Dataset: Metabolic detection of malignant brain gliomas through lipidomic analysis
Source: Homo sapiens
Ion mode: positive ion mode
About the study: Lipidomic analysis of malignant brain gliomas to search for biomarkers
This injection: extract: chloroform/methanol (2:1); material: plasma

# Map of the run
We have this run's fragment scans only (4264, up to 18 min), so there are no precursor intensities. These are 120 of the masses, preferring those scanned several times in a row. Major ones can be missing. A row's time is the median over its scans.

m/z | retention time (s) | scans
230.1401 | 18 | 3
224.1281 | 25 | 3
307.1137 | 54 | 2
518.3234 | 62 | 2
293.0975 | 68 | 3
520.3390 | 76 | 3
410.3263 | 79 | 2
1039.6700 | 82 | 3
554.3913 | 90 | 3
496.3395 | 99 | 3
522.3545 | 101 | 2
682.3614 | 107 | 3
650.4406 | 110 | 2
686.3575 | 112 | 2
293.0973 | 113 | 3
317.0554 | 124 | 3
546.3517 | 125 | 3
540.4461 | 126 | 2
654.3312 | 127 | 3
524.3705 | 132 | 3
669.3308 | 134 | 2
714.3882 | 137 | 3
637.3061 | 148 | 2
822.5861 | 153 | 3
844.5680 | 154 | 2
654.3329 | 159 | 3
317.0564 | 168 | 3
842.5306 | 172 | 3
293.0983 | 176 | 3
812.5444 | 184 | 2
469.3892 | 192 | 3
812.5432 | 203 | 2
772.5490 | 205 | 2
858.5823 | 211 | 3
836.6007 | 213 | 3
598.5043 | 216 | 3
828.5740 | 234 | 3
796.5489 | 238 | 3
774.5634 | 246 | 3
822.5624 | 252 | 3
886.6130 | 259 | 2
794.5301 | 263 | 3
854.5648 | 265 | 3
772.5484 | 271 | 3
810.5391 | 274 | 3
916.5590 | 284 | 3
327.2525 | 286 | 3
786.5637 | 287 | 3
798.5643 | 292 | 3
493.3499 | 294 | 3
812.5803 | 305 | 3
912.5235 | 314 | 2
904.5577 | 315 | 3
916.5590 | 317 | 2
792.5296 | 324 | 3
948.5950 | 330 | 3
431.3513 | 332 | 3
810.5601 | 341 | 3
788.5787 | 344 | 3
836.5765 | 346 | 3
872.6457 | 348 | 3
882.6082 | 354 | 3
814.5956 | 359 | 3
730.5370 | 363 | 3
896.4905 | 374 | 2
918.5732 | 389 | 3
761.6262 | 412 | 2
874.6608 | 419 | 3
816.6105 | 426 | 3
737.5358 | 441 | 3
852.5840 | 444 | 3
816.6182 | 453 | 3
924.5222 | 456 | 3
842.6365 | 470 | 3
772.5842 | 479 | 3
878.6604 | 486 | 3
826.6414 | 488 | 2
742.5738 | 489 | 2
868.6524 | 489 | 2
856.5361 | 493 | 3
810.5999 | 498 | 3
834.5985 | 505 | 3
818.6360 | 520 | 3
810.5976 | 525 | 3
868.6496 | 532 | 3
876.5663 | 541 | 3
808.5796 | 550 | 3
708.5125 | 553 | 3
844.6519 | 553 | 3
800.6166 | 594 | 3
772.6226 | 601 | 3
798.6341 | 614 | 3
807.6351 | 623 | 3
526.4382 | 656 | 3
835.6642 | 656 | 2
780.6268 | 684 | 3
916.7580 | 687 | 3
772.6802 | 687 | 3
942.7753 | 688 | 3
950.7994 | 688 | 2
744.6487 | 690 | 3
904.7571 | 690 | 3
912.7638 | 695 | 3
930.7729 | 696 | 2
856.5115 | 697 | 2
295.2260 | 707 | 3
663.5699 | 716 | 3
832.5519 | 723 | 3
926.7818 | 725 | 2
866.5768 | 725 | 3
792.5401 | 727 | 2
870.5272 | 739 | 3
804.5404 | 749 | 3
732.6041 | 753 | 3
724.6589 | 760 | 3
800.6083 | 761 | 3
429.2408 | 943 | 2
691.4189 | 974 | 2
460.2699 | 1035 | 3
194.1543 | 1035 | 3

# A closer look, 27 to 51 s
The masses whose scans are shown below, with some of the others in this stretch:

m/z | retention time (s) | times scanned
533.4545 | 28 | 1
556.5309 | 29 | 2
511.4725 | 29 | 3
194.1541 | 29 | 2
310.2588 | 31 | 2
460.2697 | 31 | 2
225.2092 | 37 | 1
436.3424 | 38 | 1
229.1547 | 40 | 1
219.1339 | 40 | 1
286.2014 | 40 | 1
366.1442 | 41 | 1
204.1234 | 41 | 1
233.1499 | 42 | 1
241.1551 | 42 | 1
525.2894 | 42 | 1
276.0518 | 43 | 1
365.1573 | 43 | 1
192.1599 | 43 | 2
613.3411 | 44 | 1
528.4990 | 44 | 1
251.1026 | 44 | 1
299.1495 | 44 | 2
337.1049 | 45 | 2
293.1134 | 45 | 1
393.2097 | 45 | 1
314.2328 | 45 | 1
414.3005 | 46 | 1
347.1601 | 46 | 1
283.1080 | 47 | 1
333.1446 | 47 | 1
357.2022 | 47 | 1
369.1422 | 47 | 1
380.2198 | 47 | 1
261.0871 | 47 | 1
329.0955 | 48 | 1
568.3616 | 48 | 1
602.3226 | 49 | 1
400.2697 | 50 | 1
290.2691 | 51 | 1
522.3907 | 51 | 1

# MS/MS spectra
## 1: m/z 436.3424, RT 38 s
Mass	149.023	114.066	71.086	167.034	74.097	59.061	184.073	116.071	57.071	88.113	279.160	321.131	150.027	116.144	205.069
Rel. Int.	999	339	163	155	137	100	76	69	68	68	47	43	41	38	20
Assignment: Likely formula C26H42O4 ([M+NH4]+, ion C26H46NO4+). Class: Benzene and substituted derivatives.
Fragment ions:
  279.160 C16H23O4+
  167.034 C8H7O4+
  149.023 C8H5O3+
  71.086 C5H11+
  57.071 C4H9+

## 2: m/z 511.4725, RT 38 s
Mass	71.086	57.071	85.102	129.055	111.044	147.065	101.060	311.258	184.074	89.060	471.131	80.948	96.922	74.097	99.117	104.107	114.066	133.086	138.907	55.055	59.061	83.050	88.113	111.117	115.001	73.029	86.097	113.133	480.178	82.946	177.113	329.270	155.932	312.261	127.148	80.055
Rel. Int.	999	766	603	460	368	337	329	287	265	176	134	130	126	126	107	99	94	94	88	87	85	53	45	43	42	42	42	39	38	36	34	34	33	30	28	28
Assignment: Composition C32H63O4+; not identified further. Class: Fatty Acyls.
Fragment ions:
  311.258 C19H35O3+
  147.065 C6H11O4+
  129.055 C6H9O3+
  111.117 C8H15+
  111.044 C6H7O2+
  101.060 C5H9O2+
  99.117 C7H15+
  85.102 C6H13+
  83.050 C5H7O+
  73.029 C3H5O2+
  71.086 C5H11+
  57.071 C4H9+
  55.055 C4H7+

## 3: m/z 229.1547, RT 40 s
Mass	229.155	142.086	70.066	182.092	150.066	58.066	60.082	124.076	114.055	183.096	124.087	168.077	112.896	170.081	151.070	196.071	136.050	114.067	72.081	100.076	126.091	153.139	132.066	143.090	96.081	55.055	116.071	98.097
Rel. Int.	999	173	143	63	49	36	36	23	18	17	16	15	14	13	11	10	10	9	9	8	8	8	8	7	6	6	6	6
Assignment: Composition C11H21N2O3+; not identified further. Class: Carboxylic acids and derivatives.
Ranked candidates for C11H20N2O3 [M]+:
  Tmap, CC(C(=O)N1CCCC1C(=O)[O-])[N+](C)(C)C 0.10
  other 0.90
Fragment ions:
  229.155 C11H21N2O3+ precursor
  170.081 C8H12NO3+ loss of C3H9N
  153.139 C9H17N2+ loss of C2H4O3
  142.086 C7H12NO2+ loss of C4H9NO
  132.066 C5H10NO3+ loss of C6H11N
  126.091 C7H12NO+
  124.076 C7H10NO+
  114.055 C5H8NO2+
  100.076 C5H10NO+
  72.081 C4H10N+
  70.066 C4H8N+
  60.082 C3H10N+
  58.066 C3H8N+

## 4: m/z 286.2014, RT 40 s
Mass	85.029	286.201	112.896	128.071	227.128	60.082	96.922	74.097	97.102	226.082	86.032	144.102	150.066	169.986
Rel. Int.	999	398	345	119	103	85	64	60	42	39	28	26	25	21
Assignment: Fragments are those of a acylcarnitine. Mass fits CAR 8:1, C15H27NO4, as [M+H]+. The chain is known only by its carbons and double bonds.
Fragment ions:
  286.201 C15H28NO4+ precursor
  227.128 C12H19O4+ loss of C3H9N
  128.071 C6H10NO2+
  97.102 C7H13+
  85.029 C4H5O2+
  74.097 C4H12N+
  60.082 C3H10N+

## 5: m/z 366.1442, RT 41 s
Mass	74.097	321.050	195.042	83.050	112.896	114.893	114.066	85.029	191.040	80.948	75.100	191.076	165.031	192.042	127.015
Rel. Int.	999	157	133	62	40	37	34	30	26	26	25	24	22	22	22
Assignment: By mass alone: 83.050 C5H7O+, 74.097 C4H12N+. No confident formula. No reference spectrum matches.

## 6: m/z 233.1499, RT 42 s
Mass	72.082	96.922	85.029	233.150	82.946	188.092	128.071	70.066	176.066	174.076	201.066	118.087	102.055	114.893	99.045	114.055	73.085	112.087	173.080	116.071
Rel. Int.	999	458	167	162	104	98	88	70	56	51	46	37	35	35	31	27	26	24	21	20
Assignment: Likely formula C10H20N2O4 ([M+H]+, ion C10H21N2O4+).
Fragment ions:
  233.150 C10H21N2O4+ precursor
  188.092 C8H14NO4+ loss of C2H7N
  174.076 C7H12NO4+ loss of C3H9N
  128.071 C6H10NO2+
  85.029 C4H5O2+
  72.082 C4H10N+
  70.066 C4H8N+

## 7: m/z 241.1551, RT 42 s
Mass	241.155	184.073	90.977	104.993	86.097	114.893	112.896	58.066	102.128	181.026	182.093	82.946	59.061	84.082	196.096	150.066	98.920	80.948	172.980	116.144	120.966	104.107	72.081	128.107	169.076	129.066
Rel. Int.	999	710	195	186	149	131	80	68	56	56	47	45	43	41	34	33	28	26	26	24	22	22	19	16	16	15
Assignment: By mass alone: 102.128 C6H16N+, 86.097 C5H12N+, 84.082 C5H10N+, 59.061 C2H7N2+, 58.066 C3H8N+. No confident formula. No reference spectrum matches.

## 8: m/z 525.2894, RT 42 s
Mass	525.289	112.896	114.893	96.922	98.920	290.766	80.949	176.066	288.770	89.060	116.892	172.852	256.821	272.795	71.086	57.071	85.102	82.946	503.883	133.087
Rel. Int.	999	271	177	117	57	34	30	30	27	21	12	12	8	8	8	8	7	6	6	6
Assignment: Ion formula probably C22H46NaO12+. This ion alone may not settle the call.

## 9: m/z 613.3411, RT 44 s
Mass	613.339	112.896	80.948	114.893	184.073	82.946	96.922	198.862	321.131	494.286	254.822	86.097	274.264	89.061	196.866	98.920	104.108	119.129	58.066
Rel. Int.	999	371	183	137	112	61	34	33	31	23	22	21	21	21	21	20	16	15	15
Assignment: By mass alone: 89.061 C4H9O2+, 86.097 C5H12N+. No confident formula. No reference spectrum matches.

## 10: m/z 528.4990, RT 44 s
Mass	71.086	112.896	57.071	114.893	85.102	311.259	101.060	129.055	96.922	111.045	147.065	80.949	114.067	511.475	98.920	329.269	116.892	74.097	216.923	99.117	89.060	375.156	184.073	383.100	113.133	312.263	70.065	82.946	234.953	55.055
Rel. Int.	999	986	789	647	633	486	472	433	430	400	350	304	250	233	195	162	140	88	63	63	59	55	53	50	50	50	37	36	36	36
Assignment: Likely formula C32H62O4 ([M+NH4]+, ion C32H66NO4+). Class: Fatty Acyls.
Fragment ions:
  511.475 C32H63O4+ loss of NH3
  329.269 C19H37O4+
  147.065 C6H11O4+
  129.055 C6H9O3+
  113.133 C8H17+
  111.045 C6H7O2+
  101.060 C5H9O2+
  99.117 C7H15+
  85.102 C6H13+
  71.086 C5H11+
  57.071 C4H9+

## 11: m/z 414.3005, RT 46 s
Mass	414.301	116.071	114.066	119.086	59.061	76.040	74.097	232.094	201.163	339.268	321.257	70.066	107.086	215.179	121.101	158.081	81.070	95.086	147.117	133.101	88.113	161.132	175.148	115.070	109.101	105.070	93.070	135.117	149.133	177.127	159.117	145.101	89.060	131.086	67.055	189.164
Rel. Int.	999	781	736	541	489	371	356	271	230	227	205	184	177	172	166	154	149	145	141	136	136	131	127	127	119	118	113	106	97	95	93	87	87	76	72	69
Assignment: Likely Glycoursodeoxycholic acid, CC(CCC(=O)NCC(=O)O)C1CCC2C3C(O)CC4CC(O)CCC4(C)C3CCC12C or a close isomer (C26H43NO5, [M+H-2H2O]+).
Ranked candidates:
  Glycoursodeoxycholic acid, CC(CCC(=O)NCC(=O)O)C1CCC2C3C(O)CC4CC(O)CCC4(C)C3CCC12C as [M+H-2H2O]+ 0.27
  CC(CCC(=O)NCC(=O)O)C1CCC2C3CC=C4CC(O)CCC4(C)C3CCC12C as [M+H-H2O]+ 0.07
  Glycohyodeoxycholic acid, CC(CCC(=O)NCC(=O)O)C1CCC2C3CC(O)C4CC(O)CCC4(C)C3CCC12C as [M+H-2H2O]+ 0.06
  glycodeoxycholic acid, CC(CCC(=O)NCC(=O)O)C1CCC2C3CCC4CC(O)CCC4(C)C3CC(O)C12C as [M+H-2H2O]+ 0.04
  other 0.56
Fragment ions:
  414.301 C26H40NO3+ precursor
  339.268 C24H35O+ loss of C2H5NO2
  321.257 C24H33+ loss of C2H7NO3
  215.179 C16H23+
  201.163 C15H21+
  189.164 C14H21+
  177.127 C12H17O+
  175.148 C13H19+
  161.132 C12H17+
  159.117 C12H15+
  158.081 C7H12NO3+
  149.133 C11H17+
  147.117 C11H15+
  145.101 C11H13+
  135.117 C10H15+
  133.101 C10H13+
  131.086 C10H11+
  121.101 C9H13+
  119.086 C9H11+
  116.071 C5H10NO2+
  109.101 C8H13+
  107.086 C8H11+
  105.070 C8H9+
  95.086 C7H11+
  93.070 C7H9+
  88.113 C5H14N+
  81.070 C6H9+
  76.040 C2H6NO2+
  74.097 C4H12N+
  70.066 C4H8N+
  67.055 C5H7+

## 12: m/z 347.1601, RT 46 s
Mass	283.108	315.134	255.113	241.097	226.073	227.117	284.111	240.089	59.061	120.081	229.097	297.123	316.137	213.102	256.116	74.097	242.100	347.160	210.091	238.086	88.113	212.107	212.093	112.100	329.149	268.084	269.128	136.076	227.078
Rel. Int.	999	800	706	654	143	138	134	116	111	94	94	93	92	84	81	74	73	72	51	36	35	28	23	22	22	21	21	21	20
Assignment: Likely formula C18H22N2O5 ([M+H]+, ion C18H23N2O5+).
Fragment ions:
  347.160 C18H23N2O5+ precursor
  315.134 C17H19N2O4+ loss of CH4O
  297.123 C17H17N2O3+
  283.108 C16H15N2O3+
  255.113 C15H15N2O2+ loss of C3H8O3
  241.097 C14H13N2O2+
  240.089 C11H14NO5+
  229.097 C13H13N2O2+
  227.117 C14H15N2O+
  226.073 C10H12NO5+
  213.102 C13H13N2O+
  210.091 C14H12NO+
  120.081 C8H10N+
  74.097 C4H12N+
  59.061 C2H7N2+

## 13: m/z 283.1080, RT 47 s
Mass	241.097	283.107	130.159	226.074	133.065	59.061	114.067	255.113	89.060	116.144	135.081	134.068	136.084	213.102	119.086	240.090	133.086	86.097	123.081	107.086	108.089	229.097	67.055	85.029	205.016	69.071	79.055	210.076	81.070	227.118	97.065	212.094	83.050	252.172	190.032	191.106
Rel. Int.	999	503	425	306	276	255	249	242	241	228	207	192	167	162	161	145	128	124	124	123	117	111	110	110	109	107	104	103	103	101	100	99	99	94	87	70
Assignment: By mass alone: 119.086 C9H11+, 107.086 C8H11+, 89.060 C4H9O2+, 86.097 C5H12N+, 85.029 C4H5O2+, 83.050 C5H7O+, 81.070 C6H9+, 79.055 C6H7+, 69.071 C5H9+, 67.055 C5H7+, 59.061 C2H7N2+. No confident formula. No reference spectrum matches.

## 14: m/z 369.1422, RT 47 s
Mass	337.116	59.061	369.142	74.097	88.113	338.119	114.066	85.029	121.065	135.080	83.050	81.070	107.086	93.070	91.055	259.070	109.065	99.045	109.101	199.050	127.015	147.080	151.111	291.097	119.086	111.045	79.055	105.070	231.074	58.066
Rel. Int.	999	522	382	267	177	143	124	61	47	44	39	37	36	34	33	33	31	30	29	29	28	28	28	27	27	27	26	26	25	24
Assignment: Elutes with scan 12, and together they fit one molecule, C18H22N2O5, as [M+H]+ there and [M+Na]+ here. So this ion is probably C18H22N2NaO5+.
Fragment ions:
  369.142 C18H22N2NaO5+ precursor
  337.116 C17H18N2NaO4+ loss of CH4O
  135.080 C9H11O+
  121.065 C8H9O+
  88.113 C5H14N+
  85.029 C4H5O2+
  74.097 C4H12N+
  59.061 C2H7N2+

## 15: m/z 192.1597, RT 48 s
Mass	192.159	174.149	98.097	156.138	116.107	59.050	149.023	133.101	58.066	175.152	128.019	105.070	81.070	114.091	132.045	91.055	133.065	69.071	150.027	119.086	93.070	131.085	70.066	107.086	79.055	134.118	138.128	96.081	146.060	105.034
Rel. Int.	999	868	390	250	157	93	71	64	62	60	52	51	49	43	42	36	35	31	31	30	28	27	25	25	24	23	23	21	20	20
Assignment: [M+H]+ of C9H21NO3. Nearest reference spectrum Triisopropanolamine, CC(O)CN(CC(C)O)CC(C)O; the fit is partial, so an isomer is as likely.
Fragment ions:
  192.159 C9H22NO3+ precursor
  174.149 C9H20NO2+ loss of H2O
  156.138 C9H18NO+ loss of 2 H2O
  138.128 C9H16N+ loss of 3 H2O
  116.107 C6H14NO+ loss of C3H8O2
  114.091 C6H12NO+
  98.097 C6H12N+
  96.081 C6H10N+
  81.070 C6H9+
  59.050 C3H7O+

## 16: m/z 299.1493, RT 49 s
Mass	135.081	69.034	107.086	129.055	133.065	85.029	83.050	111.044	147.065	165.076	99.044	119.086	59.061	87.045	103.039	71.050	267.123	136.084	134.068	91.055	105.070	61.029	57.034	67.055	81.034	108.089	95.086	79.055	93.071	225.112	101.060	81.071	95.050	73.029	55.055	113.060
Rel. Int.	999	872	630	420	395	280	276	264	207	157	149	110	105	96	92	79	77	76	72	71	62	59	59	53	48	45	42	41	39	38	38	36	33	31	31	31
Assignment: Likely formula C15H22O6 ([M+H]+, ion C15H23O6+).
Ranked candidates for C15H22O6 [M+H]+:
  Cc1ccc(C2OCC(O)C(C(O)C(O)CO)O2)cc1C 0.14
  Cc1ccc(C2OC(CO)C(O)C(C(O)CO)O2)cc1C 0.11
  Cc1ccc(C2OCC(O)C(C(O)C(O)CO)O2)c(C)c1 0.05
  other 0.70
Fragment ions:
  267.123 C14H19O5+ loss of CH4O
  165.076 C6H13O5+
  147.065 C6H11O4+
  135.081 C9H11O+
  133.065 C9H9O+
  129.055 C6H9O3+
  119.086 C9H11+
  111.044 C6H7O2+
  107.086 C8H11+
  105.070 C8H9+
  103.039 C4H7O3+
  99.044 C5H7O2+
  95.086 C7H11+
  91.055 C7H7+
  87.045 C4H7O2+
  85.029 C4H5O2+
  83.050 C5H7O+
  81.034 C5H5O+
  79.055 C6H7+
  71.050 C4H7O+
  69.034 C4H5O+
  67.055 C5H7+
  61.029 C2H5O2+
  57.034 C3H5O+

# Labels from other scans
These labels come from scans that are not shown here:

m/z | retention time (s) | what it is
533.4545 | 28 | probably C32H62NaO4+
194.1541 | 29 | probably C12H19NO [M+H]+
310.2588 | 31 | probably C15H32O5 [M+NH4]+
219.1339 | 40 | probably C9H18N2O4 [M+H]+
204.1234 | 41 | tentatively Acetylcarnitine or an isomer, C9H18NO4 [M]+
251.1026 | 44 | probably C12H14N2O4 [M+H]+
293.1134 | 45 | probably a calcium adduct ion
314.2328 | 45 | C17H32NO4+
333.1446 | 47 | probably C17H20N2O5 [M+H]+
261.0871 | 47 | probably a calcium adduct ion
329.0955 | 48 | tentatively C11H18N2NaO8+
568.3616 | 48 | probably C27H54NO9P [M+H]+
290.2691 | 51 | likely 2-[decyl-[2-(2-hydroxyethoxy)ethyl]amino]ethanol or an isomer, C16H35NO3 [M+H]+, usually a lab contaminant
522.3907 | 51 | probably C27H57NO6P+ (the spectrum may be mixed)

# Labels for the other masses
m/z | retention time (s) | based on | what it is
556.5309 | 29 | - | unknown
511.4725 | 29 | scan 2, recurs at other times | C32H63O4+ (perhaps background, or a peak's tail)
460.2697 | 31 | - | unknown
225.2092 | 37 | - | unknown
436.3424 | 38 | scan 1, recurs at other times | probably C26H42O4 [M+NH4]+ (perhaps background, or a peak's tail)
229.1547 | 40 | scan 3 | C11H21N2O3+
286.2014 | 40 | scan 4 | CAR 8:1, C15H27NO4 [M+H]+
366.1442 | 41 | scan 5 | unknown
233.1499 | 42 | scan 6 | probably C10H20N2O4 [M+H]+
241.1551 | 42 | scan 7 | unknown
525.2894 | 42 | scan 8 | tentatively C22H46NaO12+
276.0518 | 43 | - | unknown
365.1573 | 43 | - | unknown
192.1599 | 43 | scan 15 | tentatively Triisopropanolamine or an isomer, C9H21NO3 [M+H]+, usually a lab contaminant
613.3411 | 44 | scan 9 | unknown
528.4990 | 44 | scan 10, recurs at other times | probably C32H62O4 [M+NH4]+ (perhaps background, or a peak's tail)
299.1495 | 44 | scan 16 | probably C15H22O6 [M+H]+
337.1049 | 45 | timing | probably [M+K]+ of the molecule that gives 299.1495 (C15H22O6)
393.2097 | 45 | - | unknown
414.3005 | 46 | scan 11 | likely Glycoursodeoxycholic acid or an isomer, C26H43NO5 [M+H-2H2O]+
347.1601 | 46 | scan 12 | probably C18H22N2O5 [M+H]+
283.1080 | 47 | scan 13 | unknown
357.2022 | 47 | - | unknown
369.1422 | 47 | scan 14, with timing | probably [M+Na]+ of the molecule that gives 347.1601 (C18H22N2O5)
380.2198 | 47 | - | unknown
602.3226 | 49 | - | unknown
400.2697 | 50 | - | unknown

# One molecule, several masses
- At 44 s, 2 masses probably come from one molecule, C15H22O6: 299.1495 [M+H]+ and 337.1049 [M+K]+.
- At 46 s, 2 masses probably come from one molecule, C18H22N2O5: 347.1601 [M+H]+ and 369.1422 [M+Na]+.